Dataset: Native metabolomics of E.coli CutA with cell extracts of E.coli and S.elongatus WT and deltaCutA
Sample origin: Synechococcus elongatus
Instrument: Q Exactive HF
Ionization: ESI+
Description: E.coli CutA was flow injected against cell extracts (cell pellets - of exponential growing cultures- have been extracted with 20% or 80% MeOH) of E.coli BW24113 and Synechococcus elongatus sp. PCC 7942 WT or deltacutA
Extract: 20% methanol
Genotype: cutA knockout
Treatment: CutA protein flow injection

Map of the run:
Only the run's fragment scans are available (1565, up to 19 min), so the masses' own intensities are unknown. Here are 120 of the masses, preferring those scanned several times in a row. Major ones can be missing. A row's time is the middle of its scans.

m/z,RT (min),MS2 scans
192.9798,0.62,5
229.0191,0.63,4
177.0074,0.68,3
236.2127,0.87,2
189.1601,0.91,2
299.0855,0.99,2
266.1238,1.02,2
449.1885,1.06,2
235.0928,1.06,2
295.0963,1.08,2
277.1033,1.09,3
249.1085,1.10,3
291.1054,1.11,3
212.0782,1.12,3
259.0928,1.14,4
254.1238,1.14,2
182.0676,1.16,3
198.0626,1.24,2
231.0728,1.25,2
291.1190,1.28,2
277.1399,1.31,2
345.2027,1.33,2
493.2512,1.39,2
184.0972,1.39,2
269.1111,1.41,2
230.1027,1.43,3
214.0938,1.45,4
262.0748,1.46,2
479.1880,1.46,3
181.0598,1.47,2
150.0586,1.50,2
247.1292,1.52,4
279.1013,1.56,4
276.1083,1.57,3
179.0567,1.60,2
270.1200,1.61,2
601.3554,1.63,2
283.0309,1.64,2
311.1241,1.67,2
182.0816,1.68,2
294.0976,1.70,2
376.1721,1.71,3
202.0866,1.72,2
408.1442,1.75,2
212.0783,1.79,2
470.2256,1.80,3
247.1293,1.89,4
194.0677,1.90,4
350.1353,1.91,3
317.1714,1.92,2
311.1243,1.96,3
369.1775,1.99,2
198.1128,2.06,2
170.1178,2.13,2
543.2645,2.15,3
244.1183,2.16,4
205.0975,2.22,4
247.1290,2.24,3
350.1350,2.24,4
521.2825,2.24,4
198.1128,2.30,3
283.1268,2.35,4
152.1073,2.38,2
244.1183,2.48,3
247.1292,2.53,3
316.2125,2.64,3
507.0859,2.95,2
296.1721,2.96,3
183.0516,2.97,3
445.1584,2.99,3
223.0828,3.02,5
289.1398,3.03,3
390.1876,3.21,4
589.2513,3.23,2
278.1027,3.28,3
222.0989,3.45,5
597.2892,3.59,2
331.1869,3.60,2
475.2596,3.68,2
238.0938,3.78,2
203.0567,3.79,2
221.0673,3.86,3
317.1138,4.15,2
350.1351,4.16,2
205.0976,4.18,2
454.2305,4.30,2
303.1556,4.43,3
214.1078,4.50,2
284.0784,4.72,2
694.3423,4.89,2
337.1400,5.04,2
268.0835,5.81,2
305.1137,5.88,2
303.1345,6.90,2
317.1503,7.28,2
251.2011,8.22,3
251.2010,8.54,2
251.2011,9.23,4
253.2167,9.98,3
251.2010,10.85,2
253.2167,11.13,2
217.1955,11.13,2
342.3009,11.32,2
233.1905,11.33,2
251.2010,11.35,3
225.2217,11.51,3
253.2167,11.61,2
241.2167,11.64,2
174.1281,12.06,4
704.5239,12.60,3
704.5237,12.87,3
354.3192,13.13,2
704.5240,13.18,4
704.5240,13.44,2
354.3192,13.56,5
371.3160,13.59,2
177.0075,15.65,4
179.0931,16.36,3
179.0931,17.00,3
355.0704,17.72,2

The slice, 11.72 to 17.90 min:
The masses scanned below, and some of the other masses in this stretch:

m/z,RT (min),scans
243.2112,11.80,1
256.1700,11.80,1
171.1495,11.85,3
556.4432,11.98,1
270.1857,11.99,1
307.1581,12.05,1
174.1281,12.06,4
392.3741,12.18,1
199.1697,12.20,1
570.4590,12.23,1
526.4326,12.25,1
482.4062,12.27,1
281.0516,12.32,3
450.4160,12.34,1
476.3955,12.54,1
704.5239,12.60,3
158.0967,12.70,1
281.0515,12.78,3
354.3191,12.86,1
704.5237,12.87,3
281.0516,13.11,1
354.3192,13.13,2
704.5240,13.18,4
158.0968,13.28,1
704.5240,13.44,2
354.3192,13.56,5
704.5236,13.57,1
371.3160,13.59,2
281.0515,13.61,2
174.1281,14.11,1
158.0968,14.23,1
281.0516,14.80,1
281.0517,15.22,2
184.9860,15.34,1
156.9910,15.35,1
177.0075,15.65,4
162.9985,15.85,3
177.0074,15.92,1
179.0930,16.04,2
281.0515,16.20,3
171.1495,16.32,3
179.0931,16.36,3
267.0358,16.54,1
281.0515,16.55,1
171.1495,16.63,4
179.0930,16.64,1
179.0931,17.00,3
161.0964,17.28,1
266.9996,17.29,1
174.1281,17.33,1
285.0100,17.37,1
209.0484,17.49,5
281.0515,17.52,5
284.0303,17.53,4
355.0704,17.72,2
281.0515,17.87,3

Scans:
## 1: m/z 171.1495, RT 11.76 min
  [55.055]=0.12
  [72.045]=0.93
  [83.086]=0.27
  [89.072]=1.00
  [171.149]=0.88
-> Likely formula C9H18N2O ([M+H]+, ion C9H19N2O+). (p = 0.90).
Candidates for C9H18N2O [M+H]+, with the chance of each: 3-Cyclohexyl-1,1-dimethylurea, CN(C)C(=O)NC1CCCCC1 28% | other 72%
Annotated peaks: 171.149: C9H19N2O+ precursor | 89.072: C3H9N2O+ (loss of C6H10) | 83.086: C6H11+ (loss of C3H8N2O) | 72.045: C3H6NO+ (loss of C6H13N) | 55.055: C4H7+

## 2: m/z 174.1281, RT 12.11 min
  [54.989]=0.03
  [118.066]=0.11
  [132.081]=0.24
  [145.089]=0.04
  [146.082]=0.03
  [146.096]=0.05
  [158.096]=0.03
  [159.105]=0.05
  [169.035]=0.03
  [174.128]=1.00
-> Likely 2,2,4-Trimethyl-1,2-dihydroquinoline, CC1=CC(C)(C)Nc2ccccc21 (C12H15N, [M+H]+). (p = 0.84). Class: Quinolines and derivatives.
Candidates for C12H15N [M+H]+, with the chance of each: 2,2,4-Trimethyl-1,2-dihydroquinoline, CC1=CC(C)(C)Nc2ccccc21 84% | other 16%
Annotated peaks: 174.128: C12H16N+ precursor | 159.105: C11H13N+• | 158.096: C11H12N+ (loss of CH4) | 146.096: C10H12N+ (loss of C2H4) | 145.089: C10H11N+• | 132.081: C9H10N+ (loss of C3H6) | 118.066: C8H8N+ (loss of C4H8)

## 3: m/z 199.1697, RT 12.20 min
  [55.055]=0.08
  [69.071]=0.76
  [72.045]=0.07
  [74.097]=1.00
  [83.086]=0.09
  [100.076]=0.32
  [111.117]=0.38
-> Likely formula C12H22O2 ([M+H]+, ion C12H23O2+).

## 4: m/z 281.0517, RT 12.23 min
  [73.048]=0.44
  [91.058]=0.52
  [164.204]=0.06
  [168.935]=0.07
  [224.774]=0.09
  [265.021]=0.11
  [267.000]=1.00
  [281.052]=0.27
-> Likely siloxane background ion. (p = 0.95)

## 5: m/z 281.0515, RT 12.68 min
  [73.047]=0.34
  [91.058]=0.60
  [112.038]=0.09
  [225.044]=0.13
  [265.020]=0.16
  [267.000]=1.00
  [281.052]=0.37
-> Likely siloxane background ion. (p = 0.95)

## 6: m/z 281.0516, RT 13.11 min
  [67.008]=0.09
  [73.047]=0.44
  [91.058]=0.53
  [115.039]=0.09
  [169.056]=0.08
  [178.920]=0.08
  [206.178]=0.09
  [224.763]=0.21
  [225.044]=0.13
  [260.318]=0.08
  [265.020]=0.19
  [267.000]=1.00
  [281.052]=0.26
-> Likely siloxane background ion. (p = 0.95)

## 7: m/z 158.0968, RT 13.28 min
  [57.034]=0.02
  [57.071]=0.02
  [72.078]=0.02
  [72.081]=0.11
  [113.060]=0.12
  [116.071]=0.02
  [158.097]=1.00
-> Tentative composition C11H12N+. May be an in-source fragment.

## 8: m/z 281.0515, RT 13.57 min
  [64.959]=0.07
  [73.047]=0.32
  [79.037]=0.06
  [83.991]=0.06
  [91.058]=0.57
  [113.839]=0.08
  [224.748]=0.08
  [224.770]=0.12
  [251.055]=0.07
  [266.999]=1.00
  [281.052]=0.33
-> Likely siloxane background ion. (p = 0.95)

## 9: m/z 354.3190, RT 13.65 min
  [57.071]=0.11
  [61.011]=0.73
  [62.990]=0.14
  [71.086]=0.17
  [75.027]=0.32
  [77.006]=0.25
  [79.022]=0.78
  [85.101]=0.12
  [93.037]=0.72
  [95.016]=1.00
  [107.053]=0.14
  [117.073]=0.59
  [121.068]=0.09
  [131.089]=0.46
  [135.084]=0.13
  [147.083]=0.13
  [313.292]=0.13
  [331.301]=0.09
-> Low-mass fragments fit 85.101 C6H13+, 71.086 C5H11+.

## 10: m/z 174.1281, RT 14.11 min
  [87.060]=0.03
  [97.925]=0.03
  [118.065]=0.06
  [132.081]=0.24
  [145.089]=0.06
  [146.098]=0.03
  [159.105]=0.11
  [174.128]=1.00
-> Likely 2,2,4-Trimethyl-1,2-dihydroquinoline, CC1=CC(C)(C)Nc2ccccc21 (C12H15N, [M+H]+). (p = 0.84). Class: Quinolines and derivatives.
Candidates for C12H15N [M+H]+, with the chance of each: 2,2,4-Trimethyl-1,2-dihydroquinoline, CC1=CC(C)(C)Nc2ccccc21 84% | other 16%
Annotated peaks: 174.128: C12H16N+ precursor | 159.105: C11H13N+• | 145.089: C10H11N+• | 132.081: C9H10N+ (loss of C3H6) | 118.065: C8H8N+ (loss of C4H8)

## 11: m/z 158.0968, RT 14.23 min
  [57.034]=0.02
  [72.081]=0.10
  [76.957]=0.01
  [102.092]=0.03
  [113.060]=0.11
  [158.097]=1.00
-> No confident match or formula.

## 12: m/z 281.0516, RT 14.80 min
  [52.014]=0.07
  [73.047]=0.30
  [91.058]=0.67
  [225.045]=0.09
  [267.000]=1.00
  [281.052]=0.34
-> Likely siloxane background ion. (p = 0.95)

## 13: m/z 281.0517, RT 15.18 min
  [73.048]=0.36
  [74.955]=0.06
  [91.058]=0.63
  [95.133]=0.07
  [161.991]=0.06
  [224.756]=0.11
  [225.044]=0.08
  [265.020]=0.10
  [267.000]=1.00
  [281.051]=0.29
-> Likely siloxane background ion. (p = 0.95)

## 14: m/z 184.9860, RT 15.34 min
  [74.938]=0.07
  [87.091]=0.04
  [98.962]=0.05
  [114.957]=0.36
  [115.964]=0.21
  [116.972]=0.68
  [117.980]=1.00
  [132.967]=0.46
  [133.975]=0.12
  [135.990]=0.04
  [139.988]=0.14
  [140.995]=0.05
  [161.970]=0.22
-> Likely inorganic or metal-containing ion. (p = 0.80)

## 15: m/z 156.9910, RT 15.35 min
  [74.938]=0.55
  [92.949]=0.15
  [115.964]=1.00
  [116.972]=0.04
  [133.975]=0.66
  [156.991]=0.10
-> Likely inorganic or metal-containing ion. (p = 0.80)

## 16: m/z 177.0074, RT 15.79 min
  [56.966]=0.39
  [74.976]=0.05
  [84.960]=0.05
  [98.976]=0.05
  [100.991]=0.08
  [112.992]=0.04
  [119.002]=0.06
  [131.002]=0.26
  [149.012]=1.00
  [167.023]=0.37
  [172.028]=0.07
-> Likely calcium adduct ion: CaC4H9O5+. (p = 0.97)

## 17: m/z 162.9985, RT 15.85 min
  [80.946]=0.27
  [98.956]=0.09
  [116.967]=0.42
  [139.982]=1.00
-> Likely inorganic or metal-containing ion. (p = 0.80)

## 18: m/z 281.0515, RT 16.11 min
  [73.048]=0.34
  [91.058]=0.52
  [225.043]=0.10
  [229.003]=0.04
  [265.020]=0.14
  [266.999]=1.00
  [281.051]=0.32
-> Likely siloxane background ion. (p = 0.95)

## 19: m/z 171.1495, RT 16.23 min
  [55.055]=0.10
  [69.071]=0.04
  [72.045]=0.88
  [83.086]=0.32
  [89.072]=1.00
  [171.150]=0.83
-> Likely formula C9H18N2O ([M+H]+, ion C9H19N2O+). (p = 0.90).
Candidates for C9H18N2O [M+H]+, with the chance of each: 3-Cyclohexyl-1,1-dimethylurea, CN(C)C(=O)NC1CCCCC1 28% | other 72%
Annotated peaks: 171.150: C9H19N2O+ precursor | 89.072: C3H9N2O+ (loss of C6H10) | 83.086: C6H11+ (loss of C3H8N2O) | 72.045: C3H6NO+ (loss of C6H13N) | 69.071: C5H9+ | 55.055: C4H7+

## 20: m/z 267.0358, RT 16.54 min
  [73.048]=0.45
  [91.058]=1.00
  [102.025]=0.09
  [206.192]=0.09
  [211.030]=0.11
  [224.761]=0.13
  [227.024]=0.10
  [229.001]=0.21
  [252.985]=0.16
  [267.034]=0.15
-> Likely metal adduct ion. A better scan would help confirm this. (p = 0.86)

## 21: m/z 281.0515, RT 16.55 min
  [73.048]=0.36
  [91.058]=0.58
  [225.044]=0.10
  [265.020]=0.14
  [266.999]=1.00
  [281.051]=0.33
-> Likely siloxane background ion. (p = 0.95)

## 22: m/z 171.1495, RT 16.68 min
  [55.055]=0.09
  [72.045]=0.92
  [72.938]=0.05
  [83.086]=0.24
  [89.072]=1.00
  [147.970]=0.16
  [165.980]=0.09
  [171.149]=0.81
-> Likely formula C9H18N2O ([M+H]+, ion C9H19N2O+). (p = 0.89).
Candidates for C9H18N2O [M+H]+, with the chance of each: 3-Cyclohexyl-1,1-dimethylurea, CN(C)C(=O)NC1CCCCC1 27% | other 73%
Annotated peaks: 171.149: C9H19N2O+ precursor | 89.072: C3H9N2O+ (loss of C6H10) | 83.086: C6H11+ (loss of C3H8N2O) | 72.045: C3H6NO+ (loss of C6H13N) | 55.055: C4H7+

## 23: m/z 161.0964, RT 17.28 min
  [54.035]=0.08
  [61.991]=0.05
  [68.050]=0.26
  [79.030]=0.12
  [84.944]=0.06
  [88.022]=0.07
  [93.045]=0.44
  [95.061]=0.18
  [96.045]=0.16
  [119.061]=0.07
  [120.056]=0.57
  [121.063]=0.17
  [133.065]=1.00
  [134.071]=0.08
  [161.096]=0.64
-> Tentative composition C11H13O+.

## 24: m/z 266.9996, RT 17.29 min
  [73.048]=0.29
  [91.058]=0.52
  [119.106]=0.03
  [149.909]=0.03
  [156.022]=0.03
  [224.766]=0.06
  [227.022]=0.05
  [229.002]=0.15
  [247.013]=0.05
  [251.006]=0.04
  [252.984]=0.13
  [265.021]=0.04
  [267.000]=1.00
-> Likely metal adduct ion. (p = 0.59)

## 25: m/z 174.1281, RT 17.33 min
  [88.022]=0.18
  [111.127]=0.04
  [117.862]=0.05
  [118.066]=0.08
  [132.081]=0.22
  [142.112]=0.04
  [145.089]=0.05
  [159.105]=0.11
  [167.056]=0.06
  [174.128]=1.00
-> Likely 2,2,4-Trimethyl-1,2-dihydroquinoline, CC1=CC(C)(C)Nc2ccccc21 (C12H15N, [M+H]+). (p = 0.82).
Candidates for C12H15N [M+H]+, with the chance of each: 2,2,4-Trimethyl-1,2-dihydroquinoline, CC1=CC(C)(C)Nc2ccccc21 82% | other 18%
Annotated peaks: 174.128: C12H16N+ precursor | 159.105: C11H13N+• | 145.089: C10H11N+• | 132.081: C9H10N+ (loss of C3H6) | 118.066: C8H8N+ (loss of C4H8)

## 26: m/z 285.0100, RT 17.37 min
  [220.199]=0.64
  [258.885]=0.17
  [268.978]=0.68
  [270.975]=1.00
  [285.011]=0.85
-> Likely inorganic or metal-containing ion. (p = 0.65)

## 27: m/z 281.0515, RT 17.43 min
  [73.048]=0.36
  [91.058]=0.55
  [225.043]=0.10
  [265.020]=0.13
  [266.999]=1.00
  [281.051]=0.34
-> Likely siloxane background ion. (p = 0.95)

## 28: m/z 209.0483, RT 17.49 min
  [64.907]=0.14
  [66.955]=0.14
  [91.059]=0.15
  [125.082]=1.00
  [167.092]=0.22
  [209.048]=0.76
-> Likely siloxane background ion. A better scan would help confirm this. (p = 0.93)

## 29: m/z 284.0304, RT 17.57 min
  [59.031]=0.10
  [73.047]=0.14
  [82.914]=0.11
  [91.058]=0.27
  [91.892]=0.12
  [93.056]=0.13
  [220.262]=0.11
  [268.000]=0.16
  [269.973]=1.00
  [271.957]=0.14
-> Likely inorganic or metal-containing ion. A better scan would help confirm this. (p = 0.78)

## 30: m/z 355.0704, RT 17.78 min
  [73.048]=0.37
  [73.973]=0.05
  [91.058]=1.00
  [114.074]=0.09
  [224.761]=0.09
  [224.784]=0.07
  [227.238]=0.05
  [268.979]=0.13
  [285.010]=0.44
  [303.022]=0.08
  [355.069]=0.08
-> Likely siloxane background ion. (p = 0.95)

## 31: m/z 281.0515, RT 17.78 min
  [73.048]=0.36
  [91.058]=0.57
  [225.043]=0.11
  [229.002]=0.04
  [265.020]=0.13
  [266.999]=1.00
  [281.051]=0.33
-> Likely siloxane background ion. (p = 0.95)

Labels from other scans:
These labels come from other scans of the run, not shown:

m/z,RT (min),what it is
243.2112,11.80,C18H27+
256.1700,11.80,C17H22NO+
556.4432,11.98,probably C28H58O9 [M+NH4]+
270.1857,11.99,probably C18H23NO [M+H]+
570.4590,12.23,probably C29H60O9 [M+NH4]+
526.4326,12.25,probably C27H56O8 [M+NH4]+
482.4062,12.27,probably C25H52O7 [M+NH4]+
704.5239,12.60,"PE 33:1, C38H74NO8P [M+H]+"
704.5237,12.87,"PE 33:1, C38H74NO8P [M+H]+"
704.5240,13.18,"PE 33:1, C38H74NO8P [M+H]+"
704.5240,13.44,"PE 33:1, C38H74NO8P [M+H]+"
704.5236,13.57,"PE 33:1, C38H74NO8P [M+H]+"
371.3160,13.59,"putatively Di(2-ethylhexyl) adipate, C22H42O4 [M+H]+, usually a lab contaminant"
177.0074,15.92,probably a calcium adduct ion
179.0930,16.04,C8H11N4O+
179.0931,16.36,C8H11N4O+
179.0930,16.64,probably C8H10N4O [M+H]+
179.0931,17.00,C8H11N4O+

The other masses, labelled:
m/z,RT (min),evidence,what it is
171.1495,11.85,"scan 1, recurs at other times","probably C9H18N2O [M+H]+ (perhaps background, or a peak's tail)"
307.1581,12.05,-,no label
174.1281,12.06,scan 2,"likely 2,2,4-Trimethyl-1,2-dihydroquinoline, C12H15N [M+H]+, usually a lab contaminant"
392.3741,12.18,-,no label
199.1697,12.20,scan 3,probably C12H22O2 [M+H]+
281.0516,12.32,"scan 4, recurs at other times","probably a siloxane background ion (perhaps background, or a peak's tail)"
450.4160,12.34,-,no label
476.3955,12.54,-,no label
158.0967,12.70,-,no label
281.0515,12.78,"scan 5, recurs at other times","probably a siloxane background ion (perhaps background, or a peak's tail)"
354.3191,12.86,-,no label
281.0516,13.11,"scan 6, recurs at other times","probably a siloxane background ion (perhaps background, or a peak's tail)"
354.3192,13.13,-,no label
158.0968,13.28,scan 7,tentatively C11H12N+
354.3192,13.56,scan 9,no label
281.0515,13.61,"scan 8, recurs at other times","probably a siloxane background ion (perhaps background, or a peak's tail)"
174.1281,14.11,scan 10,"likely 2,2,4-Trimethyl-1,2-dihydroquinoline, C12H15N [M+H]+, usually a lab contaminant"
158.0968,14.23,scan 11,no label
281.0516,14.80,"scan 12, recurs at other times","probably a siloxane background ion (perhaps background, or a peak's tail)"
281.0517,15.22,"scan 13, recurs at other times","probably a siloxane background ion (perhaps background, or a peak's tail)"
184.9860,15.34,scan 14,probably an inorganic or metal-containing ion
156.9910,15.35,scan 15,probably an inorganic or metal-containing ion
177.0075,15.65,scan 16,probably a calcium adduct ion
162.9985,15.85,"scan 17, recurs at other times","probably an inorganic or metal-containing ion (perhaps background, or a peak's tail)"
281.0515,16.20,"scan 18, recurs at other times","probably a siloxane background ion (perhaps background, or a peak's tail)"
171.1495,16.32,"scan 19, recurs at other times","probably C9H18N2O [M+H]+ (perhaps background, or a peak's tail)"
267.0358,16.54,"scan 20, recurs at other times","probably a metal adduct ion (perhaps background, or a peak's tail)"
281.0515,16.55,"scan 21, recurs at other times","probably a siloxane background ion (perhaps background, or a peak's tail)"
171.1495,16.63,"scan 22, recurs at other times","probably C9H18N2O [M+H]+ (perhaps background, or a peak's tail)"
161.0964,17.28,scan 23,tentatively C11H13O+
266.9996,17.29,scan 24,probably a metal adduct ion
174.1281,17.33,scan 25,"likely 2,2,4-Trimethyl-1,2-dihydroquinoline, C12H15N [M+H]+, usually a lab contaminant"
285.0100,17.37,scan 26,probably an inorganic or metal-containing ion
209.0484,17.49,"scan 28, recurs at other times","probably a siloxane background ion (perhaps background, or a peak's tail)"
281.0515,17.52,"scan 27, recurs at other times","probably a siloxane background ion (perhaps background, or a peak's tail)"
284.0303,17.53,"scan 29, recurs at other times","probably an inorganic or metal-containing ion (perhaps background, or a peak's tail)"
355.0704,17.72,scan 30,probably a siloxane background ion
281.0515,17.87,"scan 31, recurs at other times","probably a siloxane background ion (perhaps background, or a peak's tail)"